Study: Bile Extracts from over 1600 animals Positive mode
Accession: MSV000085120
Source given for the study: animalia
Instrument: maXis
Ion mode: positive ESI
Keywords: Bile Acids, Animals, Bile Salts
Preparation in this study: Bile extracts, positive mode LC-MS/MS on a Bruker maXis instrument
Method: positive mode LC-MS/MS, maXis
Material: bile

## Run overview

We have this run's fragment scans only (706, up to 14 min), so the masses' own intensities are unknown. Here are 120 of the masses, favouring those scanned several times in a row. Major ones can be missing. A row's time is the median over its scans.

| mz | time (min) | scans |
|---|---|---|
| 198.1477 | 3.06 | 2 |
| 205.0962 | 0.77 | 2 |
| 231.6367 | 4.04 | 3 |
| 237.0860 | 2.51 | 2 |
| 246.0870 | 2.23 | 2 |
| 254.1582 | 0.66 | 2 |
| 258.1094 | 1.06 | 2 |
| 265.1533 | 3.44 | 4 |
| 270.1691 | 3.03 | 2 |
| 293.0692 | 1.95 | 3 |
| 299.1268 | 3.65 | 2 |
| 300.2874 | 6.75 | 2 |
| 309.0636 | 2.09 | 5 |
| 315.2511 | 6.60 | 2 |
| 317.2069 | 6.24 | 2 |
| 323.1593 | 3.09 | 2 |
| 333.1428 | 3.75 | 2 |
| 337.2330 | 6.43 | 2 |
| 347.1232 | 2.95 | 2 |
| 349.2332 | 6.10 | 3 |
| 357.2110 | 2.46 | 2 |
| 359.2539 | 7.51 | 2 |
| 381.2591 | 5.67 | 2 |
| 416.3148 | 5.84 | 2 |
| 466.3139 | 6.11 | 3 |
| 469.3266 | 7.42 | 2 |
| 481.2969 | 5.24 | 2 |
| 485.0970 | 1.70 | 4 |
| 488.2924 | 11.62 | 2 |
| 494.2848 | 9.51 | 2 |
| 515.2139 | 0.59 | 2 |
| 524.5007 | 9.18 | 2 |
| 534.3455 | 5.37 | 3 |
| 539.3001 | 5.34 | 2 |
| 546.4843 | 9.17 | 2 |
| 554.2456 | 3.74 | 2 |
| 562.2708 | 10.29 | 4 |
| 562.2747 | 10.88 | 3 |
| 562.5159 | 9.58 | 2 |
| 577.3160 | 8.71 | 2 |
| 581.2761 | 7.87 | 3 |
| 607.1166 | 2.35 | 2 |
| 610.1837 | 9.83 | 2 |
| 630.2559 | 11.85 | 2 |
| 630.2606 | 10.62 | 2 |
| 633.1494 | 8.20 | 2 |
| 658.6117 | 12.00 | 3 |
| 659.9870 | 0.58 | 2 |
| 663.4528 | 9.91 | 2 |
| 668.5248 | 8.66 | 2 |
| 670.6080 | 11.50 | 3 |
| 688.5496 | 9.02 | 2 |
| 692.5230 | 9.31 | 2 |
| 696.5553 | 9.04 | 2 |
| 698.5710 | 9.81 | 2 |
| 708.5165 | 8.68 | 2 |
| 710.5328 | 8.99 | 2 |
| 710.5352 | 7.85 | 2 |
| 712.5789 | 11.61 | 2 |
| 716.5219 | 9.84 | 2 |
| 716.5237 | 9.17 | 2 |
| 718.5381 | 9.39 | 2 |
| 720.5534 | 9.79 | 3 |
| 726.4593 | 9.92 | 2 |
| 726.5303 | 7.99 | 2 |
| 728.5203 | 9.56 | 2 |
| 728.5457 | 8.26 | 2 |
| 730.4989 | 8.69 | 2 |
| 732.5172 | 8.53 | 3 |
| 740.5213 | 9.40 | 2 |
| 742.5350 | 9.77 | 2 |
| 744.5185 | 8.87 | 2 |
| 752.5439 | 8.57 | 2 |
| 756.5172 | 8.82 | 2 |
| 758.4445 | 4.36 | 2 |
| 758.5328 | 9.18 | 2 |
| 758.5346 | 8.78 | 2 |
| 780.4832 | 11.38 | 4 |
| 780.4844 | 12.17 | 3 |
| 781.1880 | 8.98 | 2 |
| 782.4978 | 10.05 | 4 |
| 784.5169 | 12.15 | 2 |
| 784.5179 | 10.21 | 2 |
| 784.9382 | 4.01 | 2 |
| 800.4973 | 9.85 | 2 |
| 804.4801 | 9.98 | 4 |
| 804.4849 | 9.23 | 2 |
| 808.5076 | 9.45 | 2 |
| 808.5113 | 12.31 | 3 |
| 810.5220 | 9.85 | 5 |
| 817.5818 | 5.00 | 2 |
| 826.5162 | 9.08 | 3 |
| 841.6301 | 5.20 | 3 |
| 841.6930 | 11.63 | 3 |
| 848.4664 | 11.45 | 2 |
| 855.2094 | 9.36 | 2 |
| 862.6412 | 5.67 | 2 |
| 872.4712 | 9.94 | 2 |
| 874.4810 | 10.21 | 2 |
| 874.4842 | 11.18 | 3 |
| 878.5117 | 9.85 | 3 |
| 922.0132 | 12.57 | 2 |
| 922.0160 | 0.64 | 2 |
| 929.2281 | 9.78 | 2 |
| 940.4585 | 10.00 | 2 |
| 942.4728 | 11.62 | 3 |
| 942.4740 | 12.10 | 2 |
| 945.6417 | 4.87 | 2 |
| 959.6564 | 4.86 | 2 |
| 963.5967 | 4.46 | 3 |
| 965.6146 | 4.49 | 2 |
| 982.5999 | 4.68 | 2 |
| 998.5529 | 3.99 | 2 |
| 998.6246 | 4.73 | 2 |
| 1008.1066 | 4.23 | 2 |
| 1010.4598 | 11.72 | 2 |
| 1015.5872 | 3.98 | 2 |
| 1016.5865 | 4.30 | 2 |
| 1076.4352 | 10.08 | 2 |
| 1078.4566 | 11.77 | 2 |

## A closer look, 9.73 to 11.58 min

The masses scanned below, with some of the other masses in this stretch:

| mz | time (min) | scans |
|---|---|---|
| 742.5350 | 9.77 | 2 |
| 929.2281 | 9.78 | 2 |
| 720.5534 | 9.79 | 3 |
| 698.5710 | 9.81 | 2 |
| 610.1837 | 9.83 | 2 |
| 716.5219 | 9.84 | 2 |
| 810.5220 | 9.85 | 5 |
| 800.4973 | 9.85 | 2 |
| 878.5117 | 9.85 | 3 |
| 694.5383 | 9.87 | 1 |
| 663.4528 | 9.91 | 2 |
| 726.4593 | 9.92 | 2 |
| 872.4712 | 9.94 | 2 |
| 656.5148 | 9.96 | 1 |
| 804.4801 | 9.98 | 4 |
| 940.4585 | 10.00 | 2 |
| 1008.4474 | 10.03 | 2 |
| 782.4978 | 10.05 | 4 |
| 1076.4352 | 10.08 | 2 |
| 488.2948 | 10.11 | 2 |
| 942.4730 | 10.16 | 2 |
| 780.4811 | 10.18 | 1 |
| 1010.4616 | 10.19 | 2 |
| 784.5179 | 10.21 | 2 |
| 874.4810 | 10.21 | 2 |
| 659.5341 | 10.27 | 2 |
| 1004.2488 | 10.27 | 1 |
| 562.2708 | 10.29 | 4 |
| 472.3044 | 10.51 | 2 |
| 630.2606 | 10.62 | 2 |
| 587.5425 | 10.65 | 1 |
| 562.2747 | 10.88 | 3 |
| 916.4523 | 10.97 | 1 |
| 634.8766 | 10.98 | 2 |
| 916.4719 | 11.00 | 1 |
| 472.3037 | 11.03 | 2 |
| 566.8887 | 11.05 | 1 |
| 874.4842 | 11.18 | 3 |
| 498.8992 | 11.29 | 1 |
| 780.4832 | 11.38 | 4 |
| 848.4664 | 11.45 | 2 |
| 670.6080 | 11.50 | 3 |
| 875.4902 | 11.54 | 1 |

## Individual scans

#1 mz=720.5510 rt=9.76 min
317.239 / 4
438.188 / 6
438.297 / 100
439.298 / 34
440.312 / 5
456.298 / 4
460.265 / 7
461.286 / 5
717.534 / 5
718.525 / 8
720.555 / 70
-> [M+Na]+ of C44H75NO5; a weak lead is CCCCCCCCC=CCCCCCCCC(=O)OC1CCC2(C)C(CCC3C2CCC2(C)C(C(C)CCC(=O)NCC(=O)O)CCC32)C1 or something close to it. Likely class: Steroids and steroid derivatives. Another ion of the same compound would help confirm this.

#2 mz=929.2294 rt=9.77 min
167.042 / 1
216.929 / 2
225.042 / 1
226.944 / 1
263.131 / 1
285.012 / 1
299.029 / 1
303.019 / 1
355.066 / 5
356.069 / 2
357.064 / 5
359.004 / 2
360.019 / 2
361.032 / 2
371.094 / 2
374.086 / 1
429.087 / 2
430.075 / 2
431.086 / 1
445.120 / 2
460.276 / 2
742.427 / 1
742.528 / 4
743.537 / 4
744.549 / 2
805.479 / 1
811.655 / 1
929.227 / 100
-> Likely siloxane background ion. This scan alone may not settle the call.

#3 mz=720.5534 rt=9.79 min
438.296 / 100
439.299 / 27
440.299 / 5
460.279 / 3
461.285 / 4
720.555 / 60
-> [M+Na]+ of C44H75NO5; a weak lead is CCCCCCCCC=CCCCCCCCC(=O)OC1CCC2(C)C(CCC3C2CCC2(C)C(C(C)CCC(=O)NCC(=O)O)CCC32)C1 or something close to it. Likely class: Steroids and steroid derivatives. Another ion of the same compound would help confirm this.

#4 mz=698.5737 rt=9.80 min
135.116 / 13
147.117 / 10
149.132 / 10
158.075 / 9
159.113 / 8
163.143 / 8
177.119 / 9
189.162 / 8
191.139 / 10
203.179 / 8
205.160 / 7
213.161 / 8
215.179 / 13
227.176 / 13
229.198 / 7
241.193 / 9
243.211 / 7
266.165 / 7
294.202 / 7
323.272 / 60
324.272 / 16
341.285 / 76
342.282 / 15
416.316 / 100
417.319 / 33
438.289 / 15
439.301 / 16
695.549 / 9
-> Elutes with scan 1, and together they fit one molecule, C44H75NO5, as [M+Na]+ there and [M+H]+ here. [M+H]+ of C44H75NO5; a weak lead is CCCCCCCCC=CCCCCCCCC(=O)OC1CCC2(C)C(CCC3C2CCC2(C)C(C(C)CCC(=O)NCC(=O)O)CCC32)C1 or something close to it. Likely class: Steroids and steroid derivatives.
Annotated peaks: 416.316: C26H42NO3+ | 341.285: C24H37O+ | 323.272: C24H35+ | 243.211: C18H27+ | 241.193: C18H25+ | 227.176: C17H23+ | 215.179: C16H23+ | 213.161: C16H21+ | 203.179: C15H23+ | 189.162: C14H21+ | 149.132: C11H17+ | 147.117: C11H15+ | 135.116: C10H15+

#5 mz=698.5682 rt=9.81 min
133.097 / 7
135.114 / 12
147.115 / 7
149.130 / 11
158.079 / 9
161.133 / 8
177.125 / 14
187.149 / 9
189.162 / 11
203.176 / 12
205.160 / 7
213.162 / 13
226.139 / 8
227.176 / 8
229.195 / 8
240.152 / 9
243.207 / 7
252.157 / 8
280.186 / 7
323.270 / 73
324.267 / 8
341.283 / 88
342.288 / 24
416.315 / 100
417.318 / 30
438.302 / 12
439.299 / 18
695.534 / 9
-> Elutes with scan 1, and together they fit one molecule, C44H75NO5, as [M+Na]+ there and [M+H]+ here. [M+H]+ of C44H75NO5; a weak lead is CCCCCCCCC=CCCCCCCCC(=O)OC1CCC2(C)C(CCC3C2CCC2(C)C(C(C)CCC(=O)NCC(=O)O)CCC32)C1 or something close to it. Likely class: Steroids and steroid derivatives.
Annotated peaks: 416.315: C26H42NO3+ | 341.283: C24H37O+ | 324.267: C23H34N+ | 323.270: C24H35+ | 252.157: C14H22NO3+ | 243.207: C18H27+ | 229.195: C17H25+ | 213.162: C16H21+ | 189.162: C14H21+ | 161.133: C12H17+ | 158.079: C7H12NO3+ | 149.130: C11H17+ | 147.115: C11H15+

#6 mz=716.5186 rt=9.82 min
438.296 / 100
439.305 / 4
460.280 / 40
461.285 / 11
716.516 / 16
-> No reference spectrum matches. Ranked ion formulas (unconfirmed): C39H75NO8P+ 0.25.

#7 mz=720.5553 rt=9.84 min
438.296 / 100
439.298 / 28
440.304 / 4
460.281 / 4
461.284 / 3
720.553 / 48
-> [M+Na]+ of C44H75NO5; a weak lead is CCCCCCCCC=CCCCCCCCC(=O)OC1CCC2(C)C(CCC3C2CCC2(C)C(C(C)CCC(=O)NCC(=O)O)CCC32)C1 or something close to it. Likely class: Steroids and steroid derivatives. Another ion of the same compound would help confirm this.

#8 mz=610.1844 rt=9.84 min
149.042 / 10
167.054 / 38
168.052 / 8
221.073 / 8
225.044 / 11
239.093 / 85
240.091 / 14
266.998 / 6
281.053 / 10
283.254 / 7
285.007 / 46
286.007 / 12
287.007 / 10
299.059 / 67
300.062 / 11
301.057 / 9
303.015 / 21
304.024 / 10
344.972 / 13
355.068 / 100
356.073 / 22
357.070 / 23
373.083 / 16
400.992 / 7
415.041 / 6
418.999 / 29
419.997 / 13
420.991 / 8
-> Likely siloxane background ion. This scan alone may not settle the call.

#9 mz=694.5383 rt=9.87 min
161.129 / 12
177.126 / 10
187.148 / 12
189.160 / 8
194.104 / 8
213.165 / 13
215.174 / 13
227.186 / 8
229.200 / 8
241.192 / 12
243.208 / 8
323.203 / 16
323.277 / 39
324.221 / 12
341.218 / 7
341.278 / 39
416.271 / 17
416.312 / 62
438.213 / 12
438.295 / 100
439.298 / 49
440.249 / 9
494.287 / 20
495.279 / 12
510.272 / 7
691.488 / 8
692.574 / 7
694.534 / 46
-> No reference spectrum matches. No confident formula.

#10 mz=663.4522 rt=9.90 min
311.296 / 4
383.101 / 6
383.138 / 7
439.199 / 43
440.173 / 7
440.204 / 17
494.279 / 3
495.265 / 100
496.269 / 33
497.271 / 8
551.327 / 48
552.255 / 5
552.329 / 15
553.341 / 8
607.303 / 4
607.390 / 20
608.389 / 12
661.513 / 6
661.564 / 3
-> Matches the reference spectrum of Tris(2,4-di-tert-butylphenyl)phosphate. Formula C42H63O4P, ion [M+H]+, structure CC(C)(C)c1ccc(OP(=O)(Oc2ccc(C(C)(C)C)cc2C(C)(C)C)Oc2ccc(C(C)(C)C)cc2C(C)(C)C)c(C(C)(C)C)c1. Class: Organic acids and derivatives > Organic phosphoric acids and derivatives.
Annotated peaks: 607.390: C38H56O4P+ | 553.341: C34H50O4P+ | 551.327: C34H48O4P+ | 495.265: C30H40O4P+ | 439.199: C26H32O4P+ | 383.138: C22H24O4P+

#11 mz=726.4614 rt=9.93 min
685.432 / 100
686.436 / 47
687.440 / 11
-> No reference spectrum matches. Ranked ion formulas (unconfirmed): C35H68NO14+ 0.22.

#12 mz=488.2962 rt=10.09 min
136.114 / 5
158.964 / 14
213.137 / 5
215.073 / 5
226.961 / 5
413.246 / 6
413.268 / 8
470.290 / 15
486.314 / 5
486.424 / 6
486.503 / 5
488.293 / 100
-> Tentative composition C26H43NNaO6+.

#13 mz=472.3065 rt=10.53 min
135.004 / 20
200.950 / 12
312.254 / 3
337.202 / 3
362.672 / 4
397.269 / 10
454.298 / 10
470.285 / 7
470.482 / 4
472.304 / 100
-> Tentative composition C26H43NNaO5+. This scan alone may not settle the call.

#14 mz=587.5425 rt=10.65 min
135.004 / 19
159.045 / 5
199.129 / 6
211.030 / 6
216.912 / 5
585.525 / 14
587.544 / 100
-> Likely inorganic or metal-containing ion. This scan alone may not settle the call.

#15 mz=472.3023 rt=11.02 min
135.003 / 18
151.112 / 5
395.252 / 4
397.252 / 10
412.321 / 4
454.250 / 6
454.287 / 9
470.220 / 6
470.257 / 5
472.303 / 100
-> The ion is C26H43NNaO5+. This scan alone may not settle the call.

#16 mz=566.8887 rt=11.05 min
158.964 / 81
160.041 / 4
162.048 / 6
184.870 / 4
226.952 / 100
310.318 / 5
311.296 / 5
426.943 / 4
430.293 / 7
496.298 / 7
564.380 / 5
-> Likely salt cluster ion.

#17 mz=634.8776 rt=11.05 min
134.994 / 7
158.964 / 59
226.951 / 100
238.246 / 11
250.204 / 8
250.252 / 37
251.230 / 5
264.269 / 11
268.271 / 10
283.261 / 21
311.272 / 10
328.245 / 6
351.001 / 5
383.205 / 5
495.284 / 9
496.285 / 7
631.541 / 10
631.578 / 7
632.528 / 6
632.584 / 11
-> Likely salt cluster ion. This scan alone may not settle the call.

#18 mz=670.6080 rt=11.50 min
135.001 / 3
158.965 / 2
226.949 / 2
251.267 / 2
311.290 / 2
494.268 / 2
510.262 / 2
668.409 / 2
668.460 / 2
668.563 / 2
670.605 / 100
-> Tentative composition C44H80NO3+. This scan alone may not settle the call.

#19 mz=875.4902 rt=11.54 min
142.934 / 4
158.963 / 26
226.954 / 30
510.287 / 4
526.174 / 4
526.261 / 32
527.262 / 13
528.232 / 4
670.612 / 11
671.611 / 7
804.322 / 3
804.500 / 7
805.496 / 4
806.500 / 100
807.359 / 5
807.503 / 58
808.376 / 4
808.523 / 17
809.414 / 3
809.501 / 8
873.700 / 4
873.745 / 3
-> Tentative composition C48H78KNaO8P+. Another ion of the same compound would help confirm this.

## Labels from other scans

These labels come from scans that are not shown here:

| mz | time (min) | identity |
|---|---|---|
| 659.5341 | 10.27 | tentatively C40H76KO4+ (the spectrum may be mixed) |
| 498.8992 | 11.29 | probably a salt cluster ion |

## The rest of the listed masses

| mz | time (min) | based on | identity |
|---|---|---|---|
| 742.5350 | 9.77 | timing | probably [M+2Na-H]+ of the molecule that gives 698.5710 (C44H75NO5) |
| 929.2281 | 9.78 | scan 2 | probably a siloxane background ion |
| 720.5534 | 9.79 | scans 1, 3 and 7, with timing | probably [M+Na]+ of the molecule that gives 698.5710 (C44H75NO5) |
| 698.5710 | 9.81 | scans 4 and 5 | tentatively CCCCCCCCC=CCCCCCCCC(=O)OC1CCC2(C)C(CCC3C2CCC2(C)C(C(C)CCC(=O)NCC(=O)O)CCC32)C1 or an isomer, C44H75NO5 [M+H]+ |
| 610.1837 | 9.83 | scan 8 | probably a siloxane background ion |
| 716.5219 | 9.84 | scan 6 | unknown |
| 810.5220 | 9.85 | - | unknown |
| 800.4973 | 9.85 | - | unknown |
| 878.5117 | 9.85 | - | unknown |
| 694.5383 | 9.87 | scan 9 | unknown |
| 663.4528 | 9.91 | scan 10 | putatively Tris(2,4-di-tert-butylphenyl)phosphate, C42H63O4P [M+H]+, usually a lab contaminant |
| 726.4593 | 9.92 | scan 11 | unknown |
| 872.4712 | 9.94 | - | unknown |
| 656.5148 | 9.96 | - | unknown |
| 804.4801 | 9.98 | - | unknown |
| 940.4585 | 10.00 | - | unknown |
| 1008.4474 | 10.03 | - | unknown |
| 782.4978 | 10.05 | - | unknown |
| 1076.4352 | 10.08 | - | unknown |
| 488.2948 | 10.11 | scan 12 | tentatively C26H43NNaO6+ |
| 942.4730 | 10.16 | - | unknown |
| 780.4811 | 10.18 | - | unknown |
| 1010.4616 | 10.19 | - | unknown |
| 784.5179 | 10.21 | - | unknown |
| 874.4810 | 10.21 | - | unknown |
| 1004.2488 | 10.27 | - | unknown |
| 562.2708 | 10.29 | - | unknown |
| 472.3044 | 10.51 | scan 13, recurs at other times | tentatively C26H43NNaO5+ (perhaps background, or a peak's tail) |
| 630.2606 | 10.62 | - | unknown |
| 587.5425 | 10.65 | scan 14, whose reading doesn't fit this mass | unknown |
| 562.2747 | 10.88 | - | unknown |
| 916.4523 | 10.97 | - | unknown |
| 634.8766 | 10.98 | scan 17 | probably a salt cluster ion |
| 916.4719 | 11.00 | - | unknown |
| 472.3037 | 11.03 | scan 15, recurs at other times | probably C26H43NNaO5+ (perhaps background, or a peak's tail) |
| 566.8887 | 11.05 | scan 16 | probably a salt cluster ion |
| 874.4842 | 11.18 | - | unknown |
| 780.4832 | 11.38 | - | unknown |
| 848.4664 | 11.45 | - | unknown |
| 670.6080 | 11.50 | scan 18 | tentatively C44H80NO3+ |
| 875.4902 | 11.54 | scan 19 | tentatively C48H78KNaO8P+ |

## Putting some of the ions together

- At 9.81 min, 3 masses probably come from one molecule, tentatively CCCCCCCCC=CCCCCCCCC(=O)OC1CCC2(C)C(CCC3C2CCC2(C)C(C(C)CCC(=O)NCC(=O)O)CCC32)C1 or an isomer (C44H75NO5): 698.5710 [M+H]+, 720.5534 [M+Na]+ and 742.5350 [M+2Na-H]+.